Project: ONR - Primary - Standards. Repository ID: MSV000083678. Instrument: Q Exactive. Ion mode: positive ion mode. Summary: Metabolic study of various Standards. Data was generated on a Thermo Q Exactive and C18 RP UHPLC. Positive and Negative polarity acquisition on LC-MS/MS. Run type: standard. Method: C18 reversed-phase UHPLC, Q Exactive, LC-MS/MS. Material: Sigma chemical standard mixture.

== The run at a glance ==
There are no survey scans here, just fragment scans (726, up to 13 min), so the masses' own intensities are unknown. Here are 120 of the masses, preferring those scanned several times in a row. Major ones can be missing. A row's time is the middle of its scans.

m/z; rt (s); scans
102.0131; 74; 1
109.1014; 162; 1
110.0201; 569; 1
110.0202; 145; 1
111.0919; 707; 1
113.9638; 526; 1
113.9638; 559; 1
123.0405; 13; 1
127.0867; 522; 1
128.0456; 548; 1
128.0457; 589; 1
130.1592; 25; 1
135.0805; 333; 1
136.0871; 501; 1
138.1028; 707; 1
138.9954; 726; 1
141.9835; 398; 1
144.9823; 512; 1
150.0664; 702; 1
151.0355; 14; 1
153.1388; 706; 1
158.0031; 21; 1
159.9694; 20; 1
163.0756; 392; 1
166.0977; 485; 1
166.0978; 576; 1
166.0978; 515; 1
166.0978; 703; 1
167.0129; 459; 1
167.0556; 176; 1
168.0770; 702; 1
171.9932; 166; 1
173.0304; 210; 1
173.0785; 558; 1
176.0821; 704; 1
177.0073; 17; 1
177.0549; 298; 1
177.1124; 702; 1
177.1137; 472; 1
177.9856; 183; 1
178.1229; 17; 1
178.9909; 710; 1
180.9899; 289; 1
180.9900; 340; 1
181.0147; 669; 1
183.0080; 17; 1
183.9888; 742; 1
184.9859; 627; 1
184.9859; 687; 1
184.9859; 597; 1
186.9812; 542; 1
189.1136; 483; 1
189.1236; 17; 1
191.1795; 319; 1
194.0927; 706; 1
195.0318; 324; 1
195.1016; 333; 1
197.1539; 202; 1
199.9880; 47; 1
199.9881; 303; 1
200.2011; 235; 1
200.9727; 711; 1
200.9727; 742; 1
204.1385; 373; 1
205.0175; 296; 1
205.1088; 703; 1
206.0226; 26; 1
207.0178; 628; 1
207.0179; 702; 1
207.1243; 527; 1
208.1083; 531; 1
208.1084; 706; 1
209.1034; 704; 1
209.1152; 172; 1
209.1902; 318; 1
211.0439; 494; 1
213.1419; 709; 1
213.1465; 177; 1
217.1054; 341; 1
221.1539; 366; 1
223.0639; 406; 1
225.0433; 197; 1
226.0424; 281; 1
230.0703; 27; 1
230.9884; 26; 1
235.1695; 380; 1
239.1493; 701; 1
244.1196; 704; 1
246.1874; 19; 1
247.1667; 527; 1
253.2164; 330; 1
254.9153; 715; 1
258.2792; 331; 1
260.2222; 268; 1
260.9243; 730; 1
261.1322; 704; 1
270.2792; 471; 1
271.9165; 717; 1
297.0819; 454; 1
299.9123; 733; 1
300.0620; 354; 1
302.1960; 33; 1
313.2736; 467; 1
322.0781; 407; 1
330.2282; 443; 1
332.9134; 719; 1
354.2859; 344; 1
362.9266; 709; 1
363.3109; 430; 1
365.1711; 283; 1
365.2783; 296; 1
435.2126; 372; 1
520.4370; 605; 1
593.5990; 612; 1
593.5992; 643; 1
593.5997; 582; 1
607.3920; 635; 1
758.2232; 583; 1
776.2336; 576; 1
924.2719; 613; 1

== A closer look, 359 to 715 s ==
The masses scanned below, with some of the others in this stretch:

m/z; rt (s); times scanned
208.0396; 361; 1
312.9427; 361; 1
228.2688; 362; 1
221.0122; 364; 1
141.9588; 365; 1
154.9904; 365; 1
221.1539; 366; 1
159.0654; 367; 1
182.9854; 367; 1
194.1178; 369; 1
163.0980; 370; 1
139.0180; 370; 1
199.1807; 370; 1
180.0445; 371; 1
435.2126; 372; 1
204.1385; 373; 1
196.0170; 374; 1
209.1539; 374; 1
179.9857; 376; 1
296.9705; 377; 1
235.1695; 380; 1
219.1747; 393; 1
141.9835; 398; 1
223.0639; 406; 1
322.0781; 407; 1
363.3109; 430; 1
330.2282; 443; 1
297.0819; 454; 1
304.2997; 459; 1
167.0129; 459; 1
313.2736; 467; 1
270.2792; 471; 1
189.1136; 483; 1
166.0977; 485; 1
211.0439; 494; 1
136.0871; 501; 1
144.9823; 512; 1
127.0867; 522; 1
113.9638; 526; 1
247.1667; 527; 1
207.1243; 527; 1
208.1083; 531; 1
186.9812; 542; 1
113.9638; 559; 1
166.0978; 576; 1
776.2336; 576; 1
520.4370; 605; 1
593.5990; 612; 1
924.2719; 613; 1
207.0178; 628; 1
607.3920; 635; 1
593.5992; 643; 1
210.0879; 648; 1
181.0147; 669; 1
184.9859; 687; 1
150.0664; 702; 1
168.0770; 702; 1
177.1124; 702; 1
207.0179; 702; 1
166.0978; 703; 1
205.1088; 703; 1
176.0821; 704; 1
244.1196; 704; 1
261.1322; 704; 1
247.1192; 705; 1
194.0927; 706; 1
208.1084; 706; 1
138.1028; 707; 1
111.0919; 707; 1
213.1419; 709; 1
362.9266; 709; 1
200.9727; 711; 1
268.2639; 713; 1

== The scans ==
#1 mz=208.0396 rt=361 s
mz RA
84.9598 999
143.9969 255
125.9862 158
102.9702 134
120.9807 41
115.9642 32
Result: Reads as calcium adduct ion (CaC7H10N3O2+).

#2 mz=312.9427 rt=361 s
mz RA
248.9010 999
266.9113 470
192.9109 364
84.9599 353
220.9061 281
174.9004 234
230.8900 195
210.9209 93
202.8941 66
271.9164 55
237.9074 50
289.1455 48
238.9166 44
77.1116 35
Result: Reads as inorganic or metal-containing ion.

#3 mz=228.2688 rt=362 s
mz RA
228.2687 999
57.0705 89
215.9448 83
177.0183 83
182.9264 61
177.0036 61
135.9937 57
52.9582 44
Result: The ion is C15H34N+.

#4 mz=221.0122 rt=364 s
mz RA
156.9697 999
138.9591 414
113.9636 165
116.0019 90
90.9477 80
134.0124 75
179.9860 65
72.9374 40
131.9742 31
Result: Reads as inorganic or metal-containing ion.

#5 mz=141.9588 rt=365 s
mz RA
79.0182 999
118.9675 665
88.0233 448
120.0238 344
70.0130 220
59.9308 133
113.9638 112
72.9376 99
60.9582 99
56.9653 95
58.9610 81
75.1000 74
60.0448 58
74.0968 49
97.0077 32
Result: Reads as inorganic or metal-containing ion.

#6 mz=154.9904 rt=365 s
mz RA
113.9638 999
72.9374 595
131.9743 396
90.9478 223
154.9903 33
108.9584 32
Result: Reads as inorganic or metal-containing ion.

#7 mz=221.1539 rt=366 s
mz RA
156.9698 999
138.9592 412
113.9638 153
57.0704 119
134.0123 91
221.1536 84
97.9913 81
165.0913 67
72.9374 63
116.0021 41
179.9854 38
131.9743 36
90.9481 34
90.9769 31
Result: Ion formula probably C14H21O2+. This spectrum alone may not be enough to confirm it. Some main peaks are unassigned, so the spectrum may be mixed.

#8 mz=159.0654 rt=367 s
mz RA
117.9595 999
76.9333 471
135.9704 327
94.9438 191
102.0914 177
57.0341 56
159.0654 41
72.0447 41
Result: Reads as inorganic or metal-containing ion.

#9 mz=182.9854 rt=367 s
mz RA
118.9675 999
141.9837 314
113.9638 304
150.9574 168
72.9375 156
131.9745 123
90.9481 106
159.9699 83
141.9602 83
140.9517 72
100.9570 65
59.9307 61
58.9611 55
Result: Reads as inorganic or metal-containing ion.

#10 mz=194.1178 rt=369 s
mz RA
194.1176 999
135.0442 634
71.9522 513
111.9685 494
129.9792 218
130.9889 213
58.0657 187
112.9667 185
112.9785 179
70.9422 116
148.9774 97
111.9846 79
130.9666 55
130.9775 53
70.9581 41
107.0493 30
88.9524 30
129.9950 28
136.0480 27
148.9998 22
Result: C11H16NO2+; most likely C11H16NO2 as [M]+. No structure assigned. Some main peaks are unassigned, so the spectrum may be mixed.

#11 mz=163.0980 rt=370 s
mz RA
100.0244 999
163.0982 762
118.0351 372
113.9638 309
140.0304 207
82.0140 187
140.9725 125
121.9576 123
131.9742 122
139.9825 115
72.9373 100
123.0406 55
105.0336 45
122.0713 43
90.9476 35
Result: Ion formula probably C8H11N4+. This spectrum alone may not be enough to confirm it. Some main peaks are unassigned, so the spectrum may be mixed.

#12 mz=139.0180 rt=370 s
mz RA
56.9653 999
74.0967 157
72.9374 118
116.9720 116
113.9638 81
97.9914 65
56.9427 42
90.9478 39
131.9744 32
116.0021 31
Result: Reads as inorganic or metal-containing ion.

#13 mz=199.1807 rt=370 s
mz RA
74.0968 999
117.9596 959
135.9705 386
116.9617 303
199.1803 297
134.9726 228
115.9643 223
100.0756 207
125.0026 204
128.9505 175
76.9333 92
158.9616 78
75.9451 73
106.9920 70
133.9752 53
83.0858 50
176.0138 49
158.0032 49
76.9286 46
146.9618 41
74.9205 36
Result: Ion formula probably C11H23N2O+. Some main peaks are unassigned, so the spectrum may be mixed.

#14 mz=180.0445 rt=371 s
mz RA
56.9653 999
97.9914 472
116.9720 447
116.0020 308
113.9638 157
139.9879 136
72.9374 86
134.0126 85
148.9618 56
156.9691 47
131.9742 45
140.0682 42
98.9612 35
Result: Reads as calcium adduct ion (CaC6H10N3O+).

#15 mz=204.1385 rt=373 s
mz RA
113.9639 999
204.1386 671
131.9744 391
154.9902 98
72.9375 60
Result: Ion formula probably C13H18NO+. This spectrum alone may not be enough to confirm it. Some main peaks are unassigned, so the spectrum may be mixed.

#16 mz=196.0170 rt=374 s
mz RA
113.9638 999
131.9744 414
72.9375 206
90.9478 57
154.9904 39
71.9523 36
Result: Reads as inorganic or metal-containing ion.

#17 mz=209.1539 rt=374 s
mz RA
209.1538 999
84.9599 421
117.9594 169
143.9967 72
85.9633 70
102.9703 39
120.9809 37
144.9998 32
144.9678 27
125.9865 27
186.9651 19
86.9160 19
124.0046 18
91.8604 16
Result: Reads as inorganic or metal-containing ion. This scan alone may not settle the call.

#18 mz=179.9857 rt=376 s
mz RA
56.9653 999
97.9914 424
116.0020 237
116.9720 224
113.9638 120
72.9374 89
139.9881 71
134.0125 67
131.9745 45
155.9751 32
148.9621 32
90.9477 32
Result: Reads as inorganic or metal-containing ion.

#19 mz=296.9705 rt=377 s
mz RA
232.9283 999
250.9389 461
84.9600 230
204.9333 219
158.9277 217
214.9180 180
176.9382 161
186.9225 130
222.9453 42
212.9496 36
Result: Reads as inorganic or metal-containing ion.

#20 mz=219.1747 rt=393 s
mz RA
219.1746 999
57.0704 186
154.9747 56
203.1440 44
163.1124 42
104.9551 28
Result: C15H23O+; most likely C15H22O as [M+H]+. No structure assigned.
Peak formulas, by exact mass:
m/z 57.0704 C4H9+ loss of C11H14O
m/z 163.1124 C11H15O+ loss of C4H8
m/z 203.1440 C14H19O+ loss of CH4
m/z 219.1746 precursor
Candidates for C15H22O [M+H]+, with the chance of each:
3,5-Di-tert-butylbenzaldehyde, CC(C)(C)c1cc(C=O)cc(C(C)(C)C)c1, p=19%
not listed, p=81%

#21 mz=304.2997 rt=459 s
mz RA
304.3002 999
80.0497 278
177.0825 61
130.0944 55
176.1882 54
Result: The ion is C21H38N+. Class: Pyridines and derivatives.
Peak formulas, by exact mass:
m/z 80.0497 C5H6N+
m/z 304.3002 precursor

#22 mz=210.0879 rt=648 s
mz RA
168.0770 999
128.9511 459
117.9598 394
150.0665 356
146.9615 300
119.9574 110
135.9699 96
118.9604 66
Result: C9H12N3O3+; most likely C9H11N3O3 as [M+H]+. No structure assigned.
Peak formulas, by exact mass:
m/z 150.0665 C7H8N3O+ loss of C2H4O2
m/z 168.0770 C7H10N3O2+ loss of C2H2O

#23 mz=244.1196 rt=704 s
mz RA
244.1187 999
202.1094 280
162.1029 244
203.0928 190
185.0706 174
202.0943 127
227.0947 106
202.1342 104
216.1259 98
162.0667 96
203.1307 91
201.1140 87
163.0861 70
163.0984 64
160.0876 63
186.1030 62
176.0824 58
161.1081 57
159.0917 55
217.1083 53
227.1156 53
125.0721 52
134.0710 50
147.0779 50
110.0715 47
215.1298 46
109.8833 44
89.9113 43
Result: Ion formula probably C12H14N5O+.
Peak formulas, by exact mass:
m/z 110.0715 C5H8N3+ loss of C7H6N2O
m/z 125.0721 C6H9N2O+ loss of C6H5N3
m/z 134.0710 C7H8N3+ loss of C5H6N2O
m/z 159.0917 C10H11N2+ loss of C2H3N3O
m/z 160.0876 C9H10N3+ loss of C3H4N2O
m/z 161.1081 C10H13N2+ loss of C2HN3O
m/z 162.0667 C8H8N3O+ loss of C4H6N2
m/z 162.1029 C9H12N3+ loss of C3H2N2O
m/z 163.0861 C9H11N2O+ loss of C3H3N3
m/z 163.0984 C8H11N4+ loss of C4H3NO
m/z 176.0824 C9H10N3O+ loss of C3H4N2
m/z 185.0706 C11H9N2O+ loss of CH5N3
m/z 186.1030 C11H12N3+ loss of CH2N2O
m/z 201.1140 C11H13N4+ loss of HNCO
m/z 202.1094 C10H12N5+ loss of C2H2O
m/z 203.0928 C10H11N4O+ loss of C2H3N
m/z 217.1083 C11H13N4O+ loss of HCN
m/z 244.1187 precursor

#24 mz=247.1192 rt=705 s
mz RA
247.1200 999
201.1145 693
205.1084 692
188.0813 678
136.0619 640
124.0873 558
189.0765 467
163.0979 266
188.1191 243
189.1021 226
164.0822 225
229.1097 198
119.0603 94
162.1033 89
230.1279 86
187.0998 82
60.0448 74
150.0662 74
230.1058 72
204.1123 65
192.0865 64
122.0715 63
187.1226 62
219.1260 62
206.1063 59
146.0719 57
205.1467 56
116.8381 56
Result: The ion is C12H15N4O2+.
Peak formulas, by exact mass:
m/z 60.0448 C2H6NO+ loss of C10H9N3O
m/z 119.0603 C7H7N2+ loss of C5H8N2O2
m/z 122.0715 C6H8N3+ loss of C6H7NO2
m/z 124.0873 C6H10N3+ loss of C6H5NO2
m/z 146.0719 C8H8N3+ loss of C4H7NO2
m/z 150.0662 C7H8N3O+ loss of C5H7NO
m/z 162.1033 C9H12N3+ loss of C3H3NO2
m/z 163.0979 C8H11N4+ loss of C4H4O2
m/z 164.0822 C8H10N3O+ loss of C4H5NO
m/z 188.0813 C10H10N3O+ loss of C2H5NO
m/z 188.1191 C11H14N3+ loss of CHNO2
m/z 189.0765 C9H9N4O+ loss of C3H6O
m/z 189.1021 C11H13N2O+ loss of CH2N2O
m/z 201.1145 C11H13N4+ loss of CH2O2
m/z 205.1084 C10H13N4O+ loss of C2H2O
m/z 229.1097 C12H13N4O+ loss of H2O
m/z 247.1200 precursor

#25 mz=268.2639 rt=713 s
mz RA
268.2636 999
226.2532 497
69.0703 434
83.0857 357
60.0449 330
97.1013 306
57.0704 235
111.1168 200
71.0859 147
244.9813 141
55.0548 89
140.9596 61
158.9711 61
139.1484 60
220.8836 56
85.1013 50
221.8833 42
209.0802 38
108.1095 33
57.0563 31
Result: C17H34NO+; most likely C17H33NO as [M+H]+. No structure assigned.
Peak formulas, by exact mass:
m/z 55.0548 C4H7+
m/z 57.0704 C4H9+
m/z 60.0449 C2H6NO+
m/z 69.0703 C5H9+ loss of C12H25NO
m/z 71.0859 C5H11+ loss of C12H23NO
m/z 83.0857 C6H11+ loss of C11H23NO
m/z 85.1013 C6H13+ loss of C11H21NO
m/z 97.1013 C7H13+ loss of C10H21NO
m/z 111.1168 C8H15+ loss of C9H19NO
m/z 139.1484 C10H19+ loss of C7H15NO
m/z 226.2532 C15H32N+ loss of C2H2O
m/z 268.2636 precursor
Candidates for C17H33NO [M+H]+, with the chance of each:
N-[(E)-pentadec-2-enyl]acetamide, CCCCCCCCCCCCC=CCNC(C)=O, p=26%
not listed, p=74%

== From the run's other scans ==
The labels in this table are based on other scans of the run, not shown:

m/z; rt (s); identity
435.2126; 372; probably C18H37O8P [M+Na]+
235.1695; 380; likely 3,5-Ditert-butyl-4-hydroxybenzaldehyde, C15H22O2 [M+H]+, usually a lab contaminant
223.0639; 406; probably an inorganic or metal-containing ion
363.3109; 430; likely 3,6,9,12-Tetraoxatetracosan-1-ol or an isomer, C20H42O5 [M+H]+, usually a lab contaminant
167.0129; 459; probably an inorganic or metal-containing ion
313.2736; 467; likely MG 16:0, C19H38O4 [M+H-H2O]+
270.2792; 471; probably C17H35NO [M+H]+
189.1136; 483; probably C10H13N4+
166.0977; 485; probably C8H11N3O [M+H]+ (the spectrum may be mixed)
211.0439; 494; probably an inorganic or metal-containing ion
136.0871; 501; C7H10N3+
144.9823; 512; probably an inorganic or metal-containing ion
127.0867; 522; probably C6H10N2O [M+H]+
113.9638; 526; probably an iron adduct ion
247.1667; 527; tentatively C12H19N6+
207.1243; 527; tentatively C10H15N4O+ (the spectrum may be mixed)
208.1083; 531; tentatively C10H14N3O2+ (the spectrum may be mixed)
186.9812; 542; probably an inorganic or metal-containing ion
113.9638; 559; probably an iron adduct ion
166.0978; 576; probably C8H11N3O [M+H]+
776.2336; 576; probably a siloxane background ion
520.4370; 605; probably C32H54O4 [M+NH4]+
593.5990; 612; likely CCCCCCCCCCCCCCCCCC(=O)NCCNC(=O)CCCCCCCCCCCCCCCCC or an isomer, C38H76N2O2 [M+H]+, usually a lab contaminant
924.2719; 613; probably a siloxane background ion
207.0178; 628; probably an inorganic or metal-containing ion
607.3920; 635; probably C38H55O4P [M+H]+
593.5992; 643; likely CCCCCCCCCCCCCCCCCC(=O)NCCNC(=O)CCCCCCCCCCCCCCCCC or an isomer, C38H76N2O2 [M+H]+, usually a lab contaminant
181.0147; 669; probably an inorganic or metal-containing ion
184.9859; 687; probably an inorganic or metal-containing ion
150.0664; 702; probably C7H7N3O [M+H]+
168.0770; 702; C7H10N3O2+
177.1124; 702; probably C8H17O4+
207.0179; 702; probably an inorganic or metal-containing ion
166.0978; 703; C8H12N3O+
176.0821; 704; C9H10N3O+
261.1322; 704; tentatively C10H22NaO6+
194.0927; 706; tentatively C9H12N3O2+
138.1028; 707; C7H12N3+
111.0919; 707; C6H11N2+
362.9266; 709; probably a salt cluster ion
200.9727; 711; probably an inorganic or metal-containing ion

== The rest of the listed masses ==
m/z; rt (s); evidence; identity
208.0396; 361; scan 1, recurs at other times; probably a calcium adduct ion (perhaps background, or a peak's tail)
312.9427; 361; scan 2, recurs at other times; probably an inorganic or metal-containing ion (perhaps background, or a peak's tail)
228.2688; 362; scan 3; probably C15H34N+
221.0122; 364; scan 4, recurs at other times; probably an inorganic or metal-containing ion (perhaps background, or a peak's tail)
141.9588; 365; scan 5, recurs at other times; probably an inorganic or metal-containing ion (perhaps background, or a peak's tail)
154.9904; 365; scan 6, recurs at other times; probably an inorganic or metal-containing ion (perhaps background, or a peak's tail)
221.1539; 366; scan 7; tentatively C14H21O2+ (the spectrum may be mixed)
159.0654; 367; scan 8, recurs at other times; probably an inorganic or metal-containing ion (perhaps background, or a peak's tail)
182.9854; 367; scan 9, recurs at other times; probably an inorganic or metal-containing ion (perhaps background, or a peak's tail)
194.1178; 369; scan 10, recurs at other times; probably C11H16NO2 [M]+ (the spectrum may be mixed) (perhaps background, or a peak's tail)
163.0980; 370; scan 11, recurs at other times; tentatively C8H11N4+ (the spectrum may be mixed) (perhaps background, or a peak's tail)
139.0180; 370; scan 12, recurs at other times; probably an inorganic or metal-containing ion (perhaps background, or a peak's tail)
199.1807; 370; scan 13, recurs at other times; tentatively C11H23N2O+ (the spectrum may be mixed) (perhaps background, or a peak's tail)
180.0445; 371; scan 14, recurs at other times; probably a calcium adduct ion (perhaps background, or a peak's tail)
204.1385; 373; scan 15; tentatively C13H18NO+ (the spectrum may be mixed)
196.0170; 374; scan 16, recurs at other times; probably an inorganic or metal-containing ion (perhaps background, or a peak's tail)
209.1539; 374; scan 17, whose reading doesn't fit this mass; unknown
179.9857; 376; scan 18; probably an inorganic or metal-containing ion
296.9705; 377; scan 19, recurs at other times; probably an inorganic or metal-containing ion (perhaps background, or a peak's tail)
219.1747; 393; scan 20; probably C15H22O [M+H]+
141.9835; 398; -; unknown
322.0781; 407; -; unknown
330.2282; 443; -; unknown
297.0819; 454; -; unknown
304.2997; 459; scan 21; C21H38N+
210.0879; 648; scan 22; probably C9H11N3O3 [M+H]+
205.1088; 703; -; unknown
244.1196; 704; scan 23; tentatively C12H14N5O+
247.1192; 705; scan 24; C12H15N4O2+
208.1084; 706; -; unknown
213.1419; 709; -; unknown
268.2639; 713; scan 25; probably C17H33NO [M+H]+